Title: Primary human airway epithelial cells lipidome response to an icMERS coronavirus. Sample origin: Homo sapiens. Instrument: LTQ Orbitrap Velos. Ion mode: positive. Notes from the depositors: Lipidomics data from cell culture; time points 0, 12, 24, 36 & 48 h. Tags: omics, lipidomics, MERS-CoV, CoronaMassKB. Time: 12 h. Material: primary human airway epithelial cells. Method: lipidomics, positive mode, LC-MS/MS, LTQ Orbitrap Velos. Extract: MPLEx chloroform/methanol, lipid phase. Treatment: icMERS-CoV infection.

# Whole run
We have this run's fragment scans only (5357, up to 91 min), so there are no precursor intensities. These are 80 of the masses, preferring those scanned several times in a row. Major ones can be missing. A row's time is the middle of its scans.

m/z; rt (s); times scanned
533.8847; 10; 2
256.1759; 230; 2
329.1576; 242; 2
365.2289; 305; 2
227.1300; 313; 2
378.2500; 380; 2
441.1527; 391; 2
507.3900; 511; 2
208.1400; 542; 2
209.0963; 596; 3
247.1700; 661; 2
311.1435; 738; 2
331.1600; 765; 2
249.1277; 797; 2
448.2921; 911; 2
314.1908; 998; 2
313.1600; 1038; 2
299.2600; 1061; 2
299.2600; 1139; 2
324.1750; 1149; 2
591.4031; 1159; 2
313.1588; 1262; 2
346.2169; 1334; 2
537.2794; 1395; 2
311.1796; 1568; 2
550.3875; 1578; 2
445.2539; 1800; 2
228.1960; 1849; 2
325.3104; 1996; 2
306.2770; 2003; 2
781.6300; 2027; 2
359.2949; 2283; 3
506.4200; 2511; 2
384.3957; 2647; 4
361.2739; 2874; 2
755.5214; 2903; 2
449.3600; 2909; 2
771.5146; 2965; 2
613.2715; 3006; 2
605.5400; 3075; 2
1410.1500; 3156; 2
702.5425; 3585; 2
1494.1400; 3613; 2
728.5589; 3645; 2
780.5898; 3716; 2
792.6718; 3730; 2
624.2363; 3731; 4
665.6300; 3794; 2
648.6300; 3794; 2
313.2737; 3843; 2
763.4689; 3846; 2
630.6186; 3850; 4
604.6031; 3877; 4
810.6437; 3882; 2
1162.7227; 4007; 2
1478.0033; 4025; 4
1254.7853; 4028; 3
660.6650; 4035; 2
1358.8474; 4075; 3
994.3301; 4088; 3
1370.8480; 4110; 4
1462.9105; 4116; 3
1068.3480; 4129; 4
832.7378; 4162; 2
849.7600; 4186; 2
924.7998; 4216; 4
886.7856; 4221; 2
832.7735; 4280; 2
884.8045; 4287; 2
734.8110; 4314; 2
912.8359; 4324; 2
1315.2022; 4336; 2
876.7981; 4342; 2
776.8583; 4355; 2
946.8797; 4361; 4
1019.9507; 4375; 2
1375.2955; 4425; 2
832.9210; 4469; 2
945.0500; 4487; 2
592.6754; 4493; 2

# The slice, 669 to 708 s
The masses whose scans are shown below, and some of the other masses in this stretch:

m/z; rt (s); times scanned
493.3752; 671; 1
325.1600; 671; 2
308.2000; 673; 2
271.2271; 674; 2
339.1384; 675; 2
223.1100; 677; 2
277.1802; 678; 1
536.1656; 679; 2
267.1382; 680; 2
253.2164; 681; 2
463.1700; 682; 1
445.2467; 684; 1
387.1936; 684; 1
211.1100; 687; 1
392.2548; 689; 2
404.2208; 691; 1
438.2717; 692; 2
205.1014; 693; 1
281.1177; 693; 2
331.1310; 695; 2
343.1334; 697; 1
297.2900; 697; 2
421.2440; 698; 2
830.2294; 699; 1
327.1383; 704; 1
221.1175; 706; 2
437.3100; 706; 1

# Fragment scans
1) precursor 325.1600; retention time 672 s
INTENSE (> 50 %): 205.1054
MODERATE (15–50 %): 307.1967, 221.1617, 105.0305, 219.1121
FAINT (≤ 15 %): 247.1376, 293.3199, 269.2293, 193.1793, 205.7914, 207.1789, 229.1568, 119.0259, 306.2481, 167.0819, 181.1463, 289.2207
The ion is C24H21O+. This scan alone may not settle the call. Some main peaks are unassigned, so the spectrum may be mixed.

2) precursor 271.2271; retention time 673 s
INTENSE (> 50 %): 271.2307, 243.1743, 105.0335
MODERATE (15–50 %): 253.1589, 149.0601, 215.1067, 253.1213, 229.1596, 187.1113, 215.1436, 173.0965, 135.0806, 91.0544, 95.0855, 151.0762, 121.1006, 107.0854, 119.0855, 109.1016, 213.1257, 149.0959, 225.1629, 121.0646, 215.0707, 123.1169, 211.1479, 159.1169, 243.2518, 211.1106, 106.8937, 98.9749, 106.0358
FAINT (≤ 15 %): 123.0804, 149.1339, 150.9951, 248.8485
Ion formula probably C16H31O3+. This ion alone may not settle the call.

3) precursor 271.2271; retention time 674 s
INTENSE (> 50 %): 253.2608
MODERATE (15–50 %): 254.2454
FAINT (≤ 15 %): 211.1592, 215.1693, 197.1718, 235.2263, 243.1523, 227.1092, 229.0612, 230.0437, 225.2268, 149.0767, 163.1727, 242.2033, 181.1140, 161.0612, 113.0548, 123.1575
Ion formula probably C16H31O3+. This ion alone may not settle the call. Some main peaks are unassigned, so the spectrum may be mixed.

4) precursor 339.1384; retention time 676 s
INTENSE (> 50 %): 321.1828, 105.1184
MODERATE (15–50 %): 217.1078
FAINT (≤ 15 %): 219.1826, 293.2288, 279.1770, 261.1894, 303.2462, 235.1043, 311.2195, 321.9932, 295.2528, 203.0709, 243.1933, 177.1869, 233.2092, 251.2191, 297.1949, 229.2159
The ion is C24H19O2+. This scan alone may not settle the call. Some main peaks are unassigned, so the spectrum may be mixed.

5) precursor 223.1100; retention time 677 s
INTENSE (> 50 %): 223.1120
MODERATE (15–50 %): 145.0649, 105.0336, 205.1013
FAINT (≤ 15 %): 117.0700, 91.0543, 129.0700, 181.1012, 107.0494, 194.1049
Likely formula C16H14O ([M+H]+, ion C16H15O+).
Peak assignments:
  223.1120 precursor
  205.1013 C16H13+
  145.0649 C10H9O+
  129.0700 C10H9+
  117.0700 C9H9+
  105.0336 C7H5O+
  91.0543 C7H7+
Ranked candidates for C16H14O [M+H]+:
  Dypnone, CC(=CC(=O)c1ccccc1)c1ccccc1 (0.07)
  3-(4-methylphenyl)-1-phenylprop-2-en-1-one, Cc1ccc(C=CC(=O)c2ccccc2)cc1 (0.07)
  3-cyclohepta-1,3,6-trien-1-yl-1-phenylprop-2-en-1-one, O=C(C=CC1=CC=CCC=C1)c1ccccc1 (0.07)
  3-cyclohepta-1,4,6-trien-1-yl-1-phenylprop-2-en-1-one, O=C(C=CC1=CCC=CC=C1)c1ccccc1 (0.03)
  other (0.76)

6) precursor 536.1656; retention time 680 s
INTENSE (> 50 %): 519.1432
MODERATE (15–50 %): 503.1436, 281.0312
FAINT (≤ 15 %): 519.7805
Likely siloxane background ion. This scan alone may not settle the call.

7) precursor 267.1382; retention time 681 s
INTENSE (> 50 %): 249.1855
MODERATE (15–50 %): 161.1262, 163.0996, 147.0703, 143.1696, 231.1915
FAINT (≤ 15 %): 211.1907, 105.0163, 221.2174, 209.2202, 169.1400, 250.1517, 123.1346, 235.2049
The ion is C18H19O2+. This scan alone may not settle the call. Some main peaks are unassigned, so the spectrum may be mixed.

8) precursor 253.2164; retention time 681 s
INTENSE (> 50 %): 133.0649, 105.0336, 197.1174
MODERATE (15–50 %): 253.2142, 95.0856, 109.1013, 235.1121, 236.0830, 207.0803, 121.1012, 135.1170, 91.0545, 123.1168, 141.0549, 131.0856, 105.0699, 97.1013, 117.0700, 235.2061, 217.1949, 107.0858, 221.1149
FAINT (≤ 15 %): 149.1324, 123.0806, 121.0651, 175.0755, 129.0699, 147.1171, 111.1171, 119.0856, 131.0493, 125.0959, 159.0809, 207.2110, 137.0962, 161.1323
The ion is C16H29O2+.

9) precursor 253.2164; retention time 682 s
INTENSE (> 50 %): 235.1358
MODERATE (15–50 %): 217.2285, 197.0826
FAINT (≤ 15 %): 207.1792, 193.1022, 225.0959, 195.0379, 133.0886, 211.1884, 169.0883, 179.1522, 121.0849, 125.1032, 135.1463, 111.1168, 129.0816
The ion is C16H29O2+. This scan alone may not settle the call. Some main peaks are unassigned, so the spectrum may be mixed.

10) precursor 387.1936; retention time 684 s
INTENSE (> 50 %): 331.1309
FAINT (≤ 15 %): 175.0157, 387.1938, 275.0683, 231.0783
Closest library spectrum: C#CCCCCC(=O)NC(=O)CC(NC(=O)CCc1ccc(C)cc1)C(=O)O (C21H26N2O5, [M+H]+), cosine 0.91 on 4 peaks; too weak to name it. Candidate ion formulas, none certain: C19H32O6P+ 0.49. Neutral losses: C4H8 to 331.1309.

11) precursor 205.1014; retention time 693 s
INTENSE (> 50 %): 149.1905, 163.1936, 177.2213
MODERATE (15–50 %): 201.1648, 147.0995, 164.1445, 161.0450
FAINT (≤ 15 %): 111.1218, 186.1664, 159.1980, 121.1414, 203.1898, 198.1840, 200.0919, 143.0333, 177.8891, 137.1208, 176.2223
Ion formula probably C16H13+. This ion alone may not settle the call. Some main peaks are unassigned, so the spectrum may be mixed.

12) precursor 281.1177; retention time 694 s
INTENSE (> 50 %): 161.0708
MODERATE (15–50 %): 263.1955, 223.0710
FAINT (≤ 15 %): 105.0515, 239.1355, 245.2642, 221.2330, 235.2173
The ion is C18H17O3+. This scan alone may not settle the call. Some main peaks are unassigned, so the spectrum may be mixed.

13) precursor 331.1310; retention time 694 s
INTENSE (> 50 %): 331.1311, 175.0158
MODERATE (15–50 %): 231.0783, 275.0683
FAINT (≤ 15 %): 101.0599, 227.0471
Ion formula probably C15H24O6P+.
Peak assignments:
  331.1311 precursor
  275.0683 C11H16O6P+
  231.0783 C10H16O4P+
  227.0471 C10H12O4P+
  175.0158 C6H8O4P+
  101.0599 C5H9O2+
Ranked candidates for C15H23O6P [M+H]+:
  CCCCOP(=O)(OCC1(CO)COC1)Oc1ccccc1 (in silico) (0.15)
  other (0.85)

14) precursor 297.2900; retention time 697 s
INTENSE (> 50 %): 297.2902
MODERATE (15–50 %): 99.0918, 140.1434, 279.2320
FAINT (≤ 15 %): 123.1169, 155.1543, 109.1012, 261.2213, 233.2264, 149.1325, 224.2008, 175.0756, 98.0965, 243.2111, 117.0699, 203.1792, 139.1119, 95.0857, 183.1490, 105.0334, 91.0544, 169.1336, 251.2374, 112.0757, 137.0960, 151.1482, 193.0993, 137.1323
Likely formula C18H36N2O ([M+H]+, ion C18H37N2O+).
Peak assignments:
  297.2902 precursor
  233.2264 C17H29+
  224.2008 C14H26NO+
  183.1490 C10H19N2O+
  169.1336 C9H17N2O+
  155.1543 C9H19N2+
  149.1325 C11H17+
  140.1434 C9H18N+
  139.1119 C9H15O+
  123.1169 C9H15+
  117.0699 C9H9+
  109.1012 C8H13+
  99.0918 C5H11N2+
  98.0965 C6H12N+
  95.0857 C7H11+
  91.0544 C7H7+
Ranked candidates for C18H36N2O [M+H]+:
  N-(2,2,6,6-tetramethylpiperidin-4-yl)nonanamide, CCCCCCCCC(=O)NC1CC(C)(C)NC(C)(C)C1 (0.16)
  CC1(C)CC(OC2CC(C)(C)NC(C)(C)C2)CC(C)(C)N1 (0.14)
  CC1(C)CCCC(C)(C)N1N1C(C)(C)CC(O)CC1(C)C (0.10)
  other (0.60)

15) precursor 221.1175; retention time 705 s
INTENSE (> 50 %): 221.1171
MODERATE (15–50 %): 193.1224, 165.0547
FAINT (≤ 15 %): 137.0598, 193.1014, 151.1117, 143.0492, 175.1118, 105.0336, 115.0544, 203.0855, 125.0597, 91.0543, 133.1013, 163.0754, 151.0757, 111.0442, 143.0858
The ion is C13H17O3+.
Peak assignments:
  221.1171 precursor
  193.1224 C12H17O2+
  175.1118 C12H15O+
  165.0547 C9H9O3+
  163.0754 C10H11O2+
  151.1117 C10H15O+
  143.0492 C10H7O+
  137.0598 C8H9O2+
  133.1013 C10H13+
  125.0597 C7H9O2+
  115.0544 C9H7+
  105.0336 C7H5O+
  91.0543 C7H7+

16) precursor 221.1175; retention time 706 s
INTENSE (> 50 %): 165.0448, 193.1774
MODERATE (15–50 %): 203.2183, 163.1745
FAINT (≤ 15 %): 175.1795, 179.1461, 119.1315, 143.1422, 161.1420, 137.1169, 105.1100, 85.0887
The ion is C13H17O3+. This scan alone may not settle the call. Some main peaks are unassigned, so the spectrum may be mixed.

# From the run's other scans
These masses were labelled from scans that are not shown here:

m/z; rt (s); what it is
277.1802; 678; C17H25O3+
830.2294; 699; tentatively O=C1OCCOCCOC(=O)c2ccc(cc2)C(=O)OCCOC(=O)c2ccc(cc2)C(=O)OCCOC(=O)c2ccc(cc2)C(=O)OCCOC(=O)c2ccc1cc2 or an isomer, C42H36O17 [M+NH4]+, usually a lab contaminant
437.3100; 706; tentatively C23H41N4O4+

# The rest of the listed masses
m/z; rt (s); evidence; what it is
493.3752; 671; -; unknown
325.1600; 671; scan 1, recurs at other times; probably C24H21O+ (the spectrum may be mixed) (perhaps background, or a peak's tail)
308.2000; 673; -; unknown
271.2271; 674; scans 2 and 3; tentatively C16H31O3+
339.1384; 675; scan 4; probably C24H19O2+ (the spectrum may be mixed)
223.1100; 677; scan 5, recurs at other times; probably C16H14O [M+H]+ (perhaps background, or a peak's tail)
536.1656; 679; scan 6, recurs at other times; probably a siloxane background ion (perhaps background, or a peak's tail)
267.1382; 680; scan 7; probably C18H19O2+ (the spectrum may be mixed)
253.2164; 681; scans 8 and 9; probably C16H29O2+
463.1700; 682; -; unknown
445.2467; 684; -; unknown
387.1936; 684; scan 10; unknown
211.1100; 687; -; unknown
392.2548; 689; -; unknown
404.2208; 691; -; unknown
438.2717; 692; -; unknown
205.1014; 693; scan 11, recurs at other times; tentatively C16H13+ (the spectrum may be mixed) (perhaps background, or a peak's tail)
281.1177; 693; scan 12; probably C18H17O3+ (the spectrum may be mixed)
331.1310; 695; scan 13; tentatively C15H24O6P+
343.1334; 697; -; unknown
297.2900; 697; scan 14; probably C18H36N2O [M+H]+
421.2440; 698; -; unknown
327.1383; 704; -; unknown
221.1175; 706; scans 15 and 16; C13H17O3+